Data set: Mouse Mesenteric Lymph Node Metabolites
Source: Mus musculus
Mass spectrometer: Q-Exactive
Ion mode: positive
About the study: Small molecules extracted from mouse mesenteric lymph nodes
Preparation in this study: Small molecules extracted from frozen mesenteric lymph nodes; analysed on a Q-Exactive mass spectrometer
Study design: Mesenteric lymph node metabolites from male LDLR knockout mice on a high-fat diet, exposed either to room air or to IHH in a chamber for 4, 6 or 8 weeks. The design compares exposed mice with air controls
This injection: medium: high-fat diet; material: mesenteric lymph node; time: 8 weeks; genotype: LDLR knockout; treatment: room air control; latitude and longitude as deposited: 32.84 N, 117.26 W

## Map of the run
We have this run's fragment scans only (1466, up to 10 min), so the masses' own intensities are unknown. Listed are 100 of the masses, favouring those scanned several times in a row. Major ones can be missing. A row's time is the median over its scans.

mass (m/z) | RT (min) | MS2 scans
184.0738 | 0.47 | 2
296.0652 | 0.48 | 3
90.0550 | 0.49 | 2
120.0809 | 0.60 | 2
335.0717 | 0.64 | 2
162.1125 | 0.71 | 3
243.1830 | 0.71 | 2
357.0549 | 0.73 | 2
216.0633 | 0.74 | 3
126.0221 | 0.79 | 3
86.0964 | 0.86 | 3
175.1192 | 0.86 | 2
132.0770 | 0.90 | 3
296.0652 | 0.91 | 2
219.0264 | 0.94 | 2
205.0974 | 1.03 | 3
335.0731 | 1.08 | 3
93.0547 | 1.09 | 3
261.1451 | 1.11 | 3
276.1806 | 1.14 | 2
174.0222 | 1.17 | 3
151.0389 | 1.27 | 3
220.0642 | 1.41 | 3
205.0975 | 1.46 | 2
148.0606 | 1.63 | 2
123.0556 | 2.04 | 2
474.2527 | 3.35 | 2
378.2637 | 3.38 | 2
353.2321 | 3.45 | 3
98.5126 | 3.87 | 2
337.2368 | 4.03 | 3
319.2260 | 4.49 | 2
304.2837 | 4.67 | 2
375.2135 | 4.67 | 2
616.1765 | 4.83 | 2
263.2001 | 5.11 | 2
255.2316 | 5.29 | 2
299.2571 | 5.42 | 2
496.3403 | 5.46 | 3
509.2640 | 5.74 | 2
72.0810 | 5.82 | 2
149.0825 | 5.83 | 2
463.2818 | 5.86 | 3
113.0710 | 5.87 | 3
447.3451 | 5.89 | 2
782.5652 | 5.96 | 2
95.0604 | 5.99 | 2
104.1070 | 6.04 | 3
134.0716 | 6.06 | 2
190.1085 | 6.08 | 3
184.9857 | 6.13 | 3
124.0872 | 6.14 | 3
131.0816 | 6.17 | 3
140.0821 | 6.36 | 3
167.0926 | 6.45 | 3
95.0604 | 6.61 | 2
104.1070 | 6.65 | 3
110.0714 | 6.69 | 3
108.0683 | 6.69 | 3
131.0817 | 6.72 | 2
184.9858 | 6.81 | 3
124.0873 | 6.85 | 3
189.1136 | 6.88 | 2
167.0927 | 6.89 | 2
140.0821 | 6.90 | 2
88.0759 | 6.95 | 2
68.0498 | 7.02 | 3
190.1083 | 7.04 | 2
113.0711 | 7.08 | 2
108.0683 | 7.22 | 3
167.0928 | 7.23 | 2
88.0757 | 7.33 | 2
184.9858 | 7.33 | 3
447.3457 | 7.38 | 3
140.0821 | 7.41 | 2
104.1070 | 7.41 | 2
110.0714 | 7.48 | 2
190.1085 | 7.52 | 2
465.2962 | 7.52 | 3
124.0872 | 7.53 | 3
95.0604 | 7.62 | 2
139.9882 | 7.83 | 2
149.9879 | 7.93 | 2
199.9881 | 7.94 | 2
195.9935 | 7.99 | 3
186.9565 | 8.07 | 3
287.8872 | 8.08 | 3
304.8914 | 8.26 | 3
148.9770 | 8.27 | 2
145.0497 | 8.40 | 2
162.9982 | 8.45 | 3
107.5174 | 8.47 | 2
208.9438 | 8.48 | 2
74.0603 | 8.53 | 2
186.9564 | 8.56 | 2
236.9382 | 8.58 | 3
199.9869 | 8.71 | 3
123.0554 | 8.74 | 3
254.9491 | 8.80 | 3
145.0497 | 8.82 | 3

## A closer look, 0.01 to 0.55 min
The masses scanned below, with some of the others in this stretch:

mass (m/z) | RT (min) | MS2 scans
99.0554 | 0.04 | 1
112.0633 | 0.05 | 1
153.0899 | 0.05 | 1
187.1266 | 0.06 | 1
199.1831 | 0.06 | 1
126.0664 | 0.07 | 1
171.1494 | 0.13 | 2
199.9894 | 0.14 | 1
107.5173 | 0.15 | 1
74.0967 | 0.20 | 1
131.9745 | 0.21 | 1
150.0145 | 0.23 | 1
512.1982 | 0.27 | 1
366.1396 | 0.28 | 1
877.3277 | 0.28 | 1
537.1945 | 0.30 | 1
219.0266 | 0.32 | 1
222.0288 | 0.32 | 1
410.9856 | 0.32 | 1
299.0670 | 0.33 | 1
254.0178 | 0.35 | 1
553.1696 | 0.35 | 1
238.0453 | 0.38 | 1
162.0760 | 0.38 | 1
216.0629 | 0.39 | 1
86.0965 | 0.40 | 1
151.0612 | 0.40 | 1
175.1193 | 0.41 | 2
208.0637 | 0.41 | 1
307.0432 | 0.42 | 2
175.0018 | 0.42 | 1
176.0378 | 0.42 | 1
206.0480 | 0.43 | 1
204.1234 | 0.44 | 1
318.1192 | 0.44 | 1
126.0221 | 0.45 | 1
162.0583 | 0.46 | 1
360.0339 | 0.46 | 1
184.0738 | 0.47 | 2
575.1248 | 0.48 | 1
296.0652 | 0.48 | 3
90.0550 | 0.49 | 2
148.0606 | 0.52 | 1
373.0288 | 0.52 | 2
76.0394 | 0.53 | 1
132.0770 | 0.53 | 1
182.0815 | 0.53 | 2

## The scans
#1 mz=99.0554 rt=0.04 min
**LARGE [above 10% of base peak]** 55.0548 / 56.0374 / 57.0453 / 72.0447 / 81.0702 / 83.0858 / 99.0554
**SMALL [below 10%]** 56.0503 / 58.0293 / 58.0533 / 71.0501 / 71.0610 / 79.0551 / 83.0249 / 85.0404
Ion formula C4H7N2O+; adduct and structure open.
Assigned peaks:
- 56.0503 C3H6N+ (HNCO lost)
- 57.0453 C2H5N2+ (C2H2O lost)
- 58.0293 C2H4NO+ (C2H3N lost)
- 72.0447 C3H6NO+ (HCN lost)
- 83.0249 C3H3N2O+ (CH4 lost)
- 85.0404 C3H5N2O+ (CH2 lost)
- 99.0554 C4H7N2O+ (precursor)
Possible structures for C4H7N2O [M]+ (probability):
- 4,5-dimethyl-1,2,4-oxadiazol-4-ium, Cc1onc[n+]1C, p=12%
- 3,5-dimethyloxadiazol-3-ium, Cc1c[n+](C)no1, p=10%
- 3,5-dimethyl-1,3,4-oxadiazol-3-ium, Cc1n[n+](C)co1, p=6%
- 2,3-dimethyl-1,3,4-oxadiazol-3-ium, Cc1ocn[n+]1C, p=5%
- Cc1nc[n+](C)o1 (in silico), p=3%
- not listed, p=64%

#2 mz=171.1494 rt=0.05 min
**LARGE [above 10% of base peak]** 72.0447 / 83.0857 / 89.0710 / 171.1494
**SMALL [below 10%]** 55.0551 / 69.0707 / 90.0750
Ion C9H19N2O+, likely [M+H]+ of C9H18N2O; structure open.
Assigned peaks:
- 55.0551 C4H7+
- 69.0707 C5H9+
- 72.0447 C3H6NO+ (C6H13N lost)
- 83.0857 C6H11+ (C3H8N2O lost)
- 89.0710 C3H9N2O+ (C6H10 lost)
- 171.1494 C9H19N2O+ (precursor)
Possible structures for C9H18N2O [M+H]+ (probability):
- 3-Cyclohexyl-1,1-dimethylurea, CN(C)C(=O)NC1CCCCC1, p=17%
- not listed, p=83%

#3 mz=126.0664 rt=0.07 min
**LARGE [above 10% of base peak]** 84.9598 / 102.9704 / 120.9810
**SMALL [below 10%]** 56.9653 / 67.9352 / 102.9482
Best ion formula, uncertain: C5H8N3O+. This spectrum alone may not be enough to confirm it. Much of the strong signal is not assigned to this ion.

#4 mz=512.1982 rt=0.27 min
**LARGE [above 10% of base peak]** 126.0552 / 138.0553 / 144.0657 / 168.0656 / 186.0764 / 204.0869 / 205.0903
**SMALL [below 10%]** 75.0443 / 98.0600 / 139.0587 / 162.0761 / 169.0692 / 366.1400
[M+H-H2O]+ of C20H35NO15; a weak lead is globo-H, CC(=O)NC1C(O)OC(CO)C(O)C1OC1OC(CO)C(O)C(O)C1OC1OC(C)C(O)C(O)C1O or something close to it.
Assigned peaks:
- 75.0443 C3H7O2+
- 126.0552 C6H8NO2+
- 138.0553 C7H8NO2+
- 144.0657 C6H10NO3+
- 168.0656 C8H10NO3+
- 186.0764 C8H12NO4+
- 204.0869 C8H14NO5+
Possible structures for C20H35NO15 [M+H-H2O]+ (probability):
- globo-H, CC(=O)NC1C(O)OC(CO)C(O)C1OC1OC(CO)C(O)C(O)C1OC1OC(C)C(O)C(O)C1O, p=31%
- Glycan Le-X Trisaccharide, CC(=O)NC1C(O)OC(CO)C(OC2OC(CO)C(O)C(O)C2O)C1OC1OC(C)C(O)C(O)C1O, p=8%
- Glycan Le-A Trisaccharide, CC(=O)NC1C(O)OC(CO)C(OC2OC(C)C(O)C(O)C2O)C1OC1OC(CO)C(O)C(O)C1O, p=6%
- not listed, p=55%

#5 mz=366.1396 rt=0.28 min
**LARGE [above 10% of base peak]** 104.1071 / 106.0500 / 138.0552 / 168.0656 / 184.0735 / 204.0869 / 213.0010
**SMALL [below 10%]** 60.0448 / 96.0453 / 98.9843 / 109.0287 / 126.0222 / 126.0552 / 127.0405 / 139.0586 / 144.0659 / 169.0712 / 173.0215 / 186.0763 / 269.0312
[M+H-H2O]+ of C14H25NO11; a weak lead is Gal.beta.1-4GlcNAc, CC(=O)NC1C(O)OC(CO)C(OC2OC(CO)C(O)C(O)C2O)C1O or something close to it. Likely class: Organooxygen compounds.
Assigned peaks:
- 104.1071 C5H14NO+
- 106.0500 C3H8NO3+
- 126.0552 C6H8NO2+
- 138.0552 C7H8NO2+
- 144.0659 C6H10NO3+
- 168.0656 C8H10NO3+
- 186.0763 C8H12NO4+
- 204.0869 C8H14NO5+

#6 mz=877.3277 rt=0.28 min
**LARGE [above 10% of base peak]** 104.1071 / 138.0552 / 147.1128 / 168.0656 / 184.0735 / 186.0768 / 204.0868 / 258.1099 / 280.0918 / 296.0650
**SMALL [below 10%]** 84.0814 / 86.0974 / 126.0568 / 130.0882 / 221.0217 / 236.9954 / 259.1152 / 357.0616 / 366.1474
Best ion formula, uncertain: C34H57N2O24+.
Assigned peaks:
- 84.0814 C5H10N+
- 86.0974 C5H12N+
- 104.1071 C5H14NO+
- 138.0552 C7H8NO2+
- 147.1128 C6H15N2O2+
- 168.0656 C8H10NO3+
- 186.0768 C8H12NO4+
- 204.0868 C8H14NO5+
- 366.1474 C25H20NO2+

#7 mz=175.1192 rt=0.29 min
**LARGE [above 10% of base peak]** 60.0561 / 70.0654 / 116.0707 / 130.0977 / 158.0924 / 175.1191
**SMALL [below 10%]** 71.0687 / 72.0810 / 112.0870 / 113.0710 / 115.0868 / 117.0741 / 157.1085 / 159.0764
Level 2: Arginine | C6H14N4O2 | [M+H]+ | N=C(N)NCCCC(N)C(=O)O.
Assigned peaks:
- 70.0654 C4H8N+
- 72.0810 C4H10N+
- 112.0870 C5H10N3+ (CH5NO2 lost)
- 113.0710 C5H9N2O+ (CH6N2O lost)
- 115.0868 C5H11N2O+ (CH4N2O lost)
- 116.0707 C5H10NO2+ (*CCCC(N)C(=O)O)
- 130.0977 C5H12N3O+ (CH3NO lost)
- 157.1085 C6H13N4O+ (H2O lost)
- 158.0924 C6H12N3O2+ (NH3 lost)
- 175.1191 C6H15N4O2+ (precursor)

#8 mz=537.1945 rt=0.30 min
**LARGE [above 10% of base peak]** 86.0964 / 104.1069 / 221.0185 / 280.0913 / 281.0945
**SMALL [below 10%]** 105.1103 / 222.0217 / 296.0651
Glycero-3-phosphocholine, C[N+](C)(C)CCOP(=O)([O-])OCC(O)CO; C8H20NO6P, [2M+Na]+. No standard was run. Likely class: Glycerophospholipids. This ion alone may not settle the call.
Assigned peaks:
- 86.0964 C5H12N+
- 104.1069 C5H14NO+ choline
- 280.0913 C8H20NNaO6P+

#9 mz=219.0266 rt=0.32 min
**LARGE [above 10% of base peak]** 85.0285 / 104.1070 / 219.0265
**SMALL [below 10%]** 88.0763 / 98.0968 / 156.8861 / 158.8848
By mass alone: 85.0285 C4H5O2+. No formula scored well. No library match.

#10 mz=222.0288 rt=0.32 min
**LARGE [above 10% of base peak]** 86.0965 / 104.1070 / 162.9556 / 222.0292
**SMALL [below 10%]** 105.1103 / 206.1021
[M+K]+ of C5H14NO4P, probably Phosphocholine, C[N+](C)(C)CCOP(=O)([O-])O. A better scan would help confirm this.
Assigned peaks:
- 86.0965 C5H12N+
- 104.1070 C5H14NO+ choline
- 162.9556 C2H5KO4P+ (C3H9N lost)
- 222.0292 C5H14KNO4P+ (precursor)
Possible structures for C5H14NO4P [M+K]+ (probability):
- Phosphocholine, C[N+](C)(C)CCOP(=O)([O-])O, p=76%
- not listed, p=24%

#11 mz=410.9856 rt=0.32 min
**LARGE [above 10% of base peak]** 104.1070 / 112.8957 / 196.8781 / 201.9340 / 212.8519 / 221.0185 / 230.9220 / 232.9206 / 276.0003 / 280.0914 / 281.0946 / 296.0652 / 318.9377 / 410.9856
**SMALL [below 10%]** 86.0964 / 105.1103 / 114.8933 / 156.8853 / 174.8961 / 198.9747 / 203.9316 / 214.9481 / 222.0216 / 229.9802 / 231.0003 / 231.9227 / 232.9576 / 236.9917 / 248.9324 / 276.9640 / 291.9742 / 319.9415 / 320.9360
Mass differences fit C6H12O6 to 230.9220. By mass alone: 104.1070 C5H14NO+, 86.0964 C5H12N+. Commonly read as 104.1070 (choline), though other structures fit. No formula scored well. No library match.

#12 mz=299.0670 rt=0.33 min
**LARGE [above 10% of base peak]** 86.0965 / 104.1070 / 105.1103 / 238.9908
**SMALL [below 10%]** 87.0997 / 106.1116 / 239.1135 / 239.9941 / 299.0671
By mass alone: 86.0965 C5H12N+. Commonly read as 86.0965 (leucine or isoleucine immonium), though other structures fit. No formula scored well. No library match.

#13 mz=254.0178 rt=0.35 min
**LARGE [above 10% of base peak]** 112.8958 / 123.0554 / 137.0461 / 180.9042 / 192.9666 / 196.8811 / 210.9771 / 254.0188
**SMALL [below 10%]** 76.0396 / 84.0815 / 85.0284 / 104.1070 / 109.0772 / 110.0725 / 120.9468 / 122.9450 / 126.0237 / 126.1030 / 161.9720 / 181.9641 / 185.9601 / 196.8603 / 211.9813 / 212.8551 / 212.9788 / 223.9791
By mass alone: 76.0396 C2H6NO2+. No formula scored well. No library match.

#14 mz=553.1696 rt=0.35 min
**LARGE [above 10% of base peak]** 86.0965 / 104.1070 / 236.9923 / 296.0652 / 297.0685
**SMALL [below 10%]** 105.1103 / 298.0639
Appears at about the same time as scan 8, and together they fit one molecule, C8H20NO6P, as [2M+Na]+ there and [2M+K]+ here. From this scan alone: By mass alone: 104.1070 C5H14NO+, 86.0965 C5H12N+. Commonly read as 104.1070 (choline), though other structures fit. No formula scored well. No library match.

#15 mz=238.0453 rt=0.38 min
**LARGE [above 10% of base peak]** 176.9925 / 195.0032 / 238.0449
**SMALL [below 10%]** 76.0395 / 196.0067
Tentatively glycerol-3-phosphoethanolamine, NCCOP(=O)(O)OCC(O)CO (C5H14NO6P, [M+Na]+). Likely class: Glycerophospholipids.
Assigned peaks:
- 176.9925 C3H7NaO5P+ (C2H7NO lost)
- 195.0032 C3H9NaO6P+ (C2H5N lost)
- 238.0449 C5H14NNaO6P+ (precursor)
Possible structures for C5H14NO6P [M+Na]+ (probability):
- glycerol-3-phosphoethanolamine, NCCOP(=O)(O)OCC(O)CO, p=61%
- not listed, p=39%

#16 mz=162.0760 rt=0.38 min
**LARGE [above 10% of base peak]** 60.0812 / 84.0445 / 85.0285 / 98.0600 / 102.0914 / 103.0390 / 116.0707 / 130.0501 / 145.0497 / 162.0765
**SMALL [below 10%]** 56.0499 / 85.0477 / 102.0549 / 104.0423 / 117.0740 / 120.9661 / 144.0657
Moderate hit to Glutamic acid gamma methyl ester, COC(=O)CCC(N)C(=O)O; C6H11NO4 as [M+H]+. The formula is firmer than the structure.
Assigned peaks:
- 56.0499 C3H6N+
- 84.0445 C4H6NO+ (C2H6O3 lost)
- 85.0285 C4H5O2+ (C2H7NO2 lost)
- 98.0600 C5H8NO+ (CH2O2 + H2O lost)
- 102.0549 C4H8NO2+ (C2H4O2 lost)
- 103.0390 C4H7O3+ (C2H5NO lost)
- 116.0707 C5H10NO2+ (CH2O2 lost)
- 130.0501 C5H8NO3+ (CH4O lost)
- 144.0657 C6H10NO3+ (H2O lost)
- 145.0497 C6H9O4+ (NH3 lost)
- 162.0765 C6H12NO4+ (precursor)

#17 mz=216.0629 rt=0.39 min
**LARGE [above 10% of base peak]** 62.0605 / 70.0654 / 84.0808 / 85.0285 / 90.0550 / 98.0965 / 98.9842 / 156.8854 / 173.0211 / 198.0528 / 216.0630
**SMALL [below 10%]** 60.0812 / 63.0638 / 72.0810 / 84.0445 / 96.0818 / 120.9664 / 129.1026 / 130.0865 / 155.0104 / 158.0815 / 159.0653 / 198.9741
Appears at about the same time as scan 15, and the two masses fit one molecule, C5H14NO6P, as [M+Na]+ there and [M+H]+ here. [M+H]+ of C5H14NO6P, probably glycerol-3-phosphoethanolamine, NCCOP(=O)(O)OCC(O)CO.
Assigned peaks:
- 60.0812 C3H10N+
- 62.0605 C2H8NO+
- 70.0654 C4H8N+
- 72.0810 C4H10N+
- 84.0808 C5H10N+
- 85.0285 C4H5O2+
- 90.0550 C3H8NO2+
- 98.9842 H4O4P+
- 173.0211 C3H10O6P+ (C2H5N lost)
- 198.0528 C5H13NO5P+ (H2O lost)
- 216.0630 C5H15NO6P+ (precursor)
Possible structures for C5H14NO6P [M+H]+ (probability):
- glycerol-3-phosphoethanolamine, NCCOP(=O)(O)OCC(O)CO, p=83%
- not listed, p=17%

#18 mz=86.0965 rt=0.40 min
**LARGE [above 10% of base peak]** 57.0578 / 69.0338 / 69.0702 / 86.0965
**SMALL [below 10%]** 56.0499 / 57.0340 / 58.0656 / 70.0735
Ion C5H12N+, likely [M+H]+ of C5H11N; structure open.
Assigned peaks:
- 56.0499 C3H6N+ (C2H6 lost)
- 58.0656 C3H8N+ (C2H4 lost)
- 69.0702 C5H9+ (NH3 lost)
- 86.0965 C5H12N+ (precursor)

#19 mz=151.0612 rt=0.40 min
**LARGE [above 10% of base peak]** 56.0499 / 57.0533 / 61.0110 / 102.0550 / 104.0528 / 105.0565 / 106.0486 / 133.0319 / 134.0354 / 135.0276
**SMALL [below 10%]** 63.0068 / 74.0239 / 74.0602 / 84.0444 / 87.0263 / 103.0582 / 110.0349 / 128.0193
[M+H]+ of C5H11NO2S, probably Methionine, CSCCC(N)C(=O)O. Likely class: Carboxylic acids and derivatives. What was isolated is the M+1 isotope of that ion.

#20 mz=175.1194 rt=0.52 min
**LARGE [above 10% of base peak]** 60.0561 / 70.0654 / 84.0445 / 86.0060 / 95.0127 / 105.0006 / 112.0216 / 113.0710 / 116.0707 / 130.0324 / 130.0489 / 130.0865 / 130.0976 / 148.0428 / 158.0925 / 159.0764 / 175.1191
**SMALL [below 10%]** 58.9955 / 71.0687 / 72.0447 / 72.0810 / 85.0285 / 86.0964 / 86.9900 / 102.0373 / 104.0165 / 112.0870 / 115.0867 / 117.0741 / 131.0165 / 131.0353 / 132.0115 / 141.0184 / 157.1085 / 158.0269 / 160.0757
Tentatively Arginine, NC(N)=NCCCC(N)C(=O)O (C6H14N4O2, [M+H]+). Likely class: Carboxylic acids and derivatives.
Assigned peaks:
- 70.0654 C4H8N+
- 72.0447 C3H6NO+
- 72.0810 C4H10N+
- 84.0445 C4H6NO+ (C2H9N3O lost)
- 85.0285 C4H5O2+ (C2H10N4 lost)
- 86.0964 C5H12N+ (CH3N3O2 lost)
- 112.0870 C5H10N3+ (CH5NO2 lost)
- 113.0710 C5H9N2O+ (CH6N2O lost)
- 115.0867 C5H11N2O+ (CH4N2O lost)
- 116.0707 C5H10NO2+ (CH5N3 lost)
- 130.0976 C5H12N3O+ (CH3NO lost)
- 157.1085 C6H13N4O+ (H2O lost)
- 158.0925 C6H12N3O2+ (NH3 lost)
- 175.1191 C6H15N4O2+ (precursor)
Possible structures for C6H14N4O2 [M+H]+ (probability):
- Arginine, NC(N)=NCCCC(N)C(=O)O, p=52%
- not listed, p=48%

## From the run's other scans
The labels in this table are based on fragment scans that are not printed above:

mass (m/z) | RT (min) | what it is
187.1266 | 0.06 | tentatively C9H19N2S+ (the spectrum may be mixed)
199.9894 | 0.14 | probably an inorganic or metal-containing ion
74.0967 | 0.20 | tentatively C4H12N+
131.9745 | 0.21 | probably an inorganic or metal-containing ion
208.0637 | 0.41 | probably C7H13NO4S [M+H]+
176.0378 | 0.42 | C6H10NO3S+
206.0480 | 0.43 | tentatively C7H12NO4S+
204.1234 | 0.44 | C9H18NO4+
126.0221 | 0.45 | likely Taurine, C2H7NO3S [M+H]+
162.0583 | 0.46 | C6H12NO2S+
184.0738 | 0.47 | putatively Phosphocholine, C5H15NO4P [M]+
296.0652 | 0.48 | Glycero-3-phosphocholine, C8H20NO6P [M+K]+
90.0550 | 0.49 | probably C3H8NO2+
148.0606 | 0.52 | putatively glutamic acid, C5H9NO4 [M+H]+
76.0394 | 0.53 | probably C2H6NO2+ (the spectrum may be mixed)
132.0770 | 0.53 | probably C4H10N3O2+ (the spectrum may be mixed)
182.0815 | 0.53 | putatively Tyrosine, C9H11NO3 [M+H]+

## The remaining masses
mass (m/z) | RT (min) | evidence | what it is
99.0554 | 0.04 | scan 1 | C4H7N2O+
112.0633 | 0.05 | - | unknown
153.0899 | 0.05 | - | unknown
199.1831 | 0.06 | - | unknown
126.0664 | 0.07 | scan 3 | tentatively C5H8N3O+ (the spectrum may be mixed)
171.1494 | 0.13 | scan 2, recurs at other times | probably C9H18N2O [M+H]+ (perhaps background, or a peak's tail)
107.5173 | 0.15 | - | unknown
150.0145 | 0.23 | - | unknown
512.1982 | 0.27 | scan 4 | tentatively globo-H or an isomer, C20H35NO15 [M+H-H2O]+
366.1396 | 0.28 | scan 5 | tentatively Gal.beta.1-4GlcNAc or an isomer, C14H25NO11 [M+H-H2O]+
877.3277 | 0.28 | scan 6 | tentatively C34H57N2O24+
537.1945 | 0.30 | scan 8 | likely Glycero-3-phosphocholine, C8H20NO6P [2M+Na]+
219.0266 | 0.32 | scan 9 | unknown
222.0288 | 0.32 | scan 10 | likely Phosphocholine, C5H14NO4P [M+K]+
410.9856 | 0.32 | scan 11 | unknown
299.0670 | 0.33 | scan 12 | unknown
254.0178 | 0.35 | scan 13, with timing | probably [M+K]+ of the molecule that gives 216.0629 (likely glycerol-3-phosphoethanolamine)
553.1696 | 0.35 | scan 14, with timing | probably [2M+K]+ of the molecule that gives 537.1945 (likely Glycero-3-phosphocholine)
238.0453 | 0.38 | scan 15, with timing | probably [M+Na]+ of the molecule that gives 216.0629 (likely glycerol-3-phosphoethanolamine)
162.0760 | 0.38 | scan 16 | tentatively Glutamic acid gamma methyl ester or an isomer, C6H11NO4 [M+H]+
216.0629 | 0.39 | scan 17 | likely glycerol-3-phosphoethanolamine, C5H14NO6P [M+H]+
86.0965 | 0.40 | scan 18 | probably C5H11N [M+H]+
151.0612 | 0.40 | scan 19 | perhaps an isotope peak of C5H12NO2S+
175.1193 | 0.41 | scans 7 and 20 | putatively Arginine, C6H14N4O2 [M+H]+
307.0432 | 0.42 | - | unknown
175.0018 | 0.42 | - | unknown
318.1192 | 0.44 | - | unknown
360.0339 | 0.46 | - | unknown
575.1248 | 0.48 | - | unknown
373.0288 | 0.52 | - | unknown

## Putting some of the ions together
- At 0.30 min, 2 masses probably come from one molecule, likely Glycero-3-phosphocholine (C8H20NO6P): 537.1945 [2M+Na]+ and 553.1696 [2M+K]+.
- At 0.39 min, 3 masses probably come from one molecule, likely glycerol-3-phosphoethanolamine (C5H14NO6P): 216.0629 [M+H]+, 238.0453 [M+Na]+ and 254.0178 [M+K]+.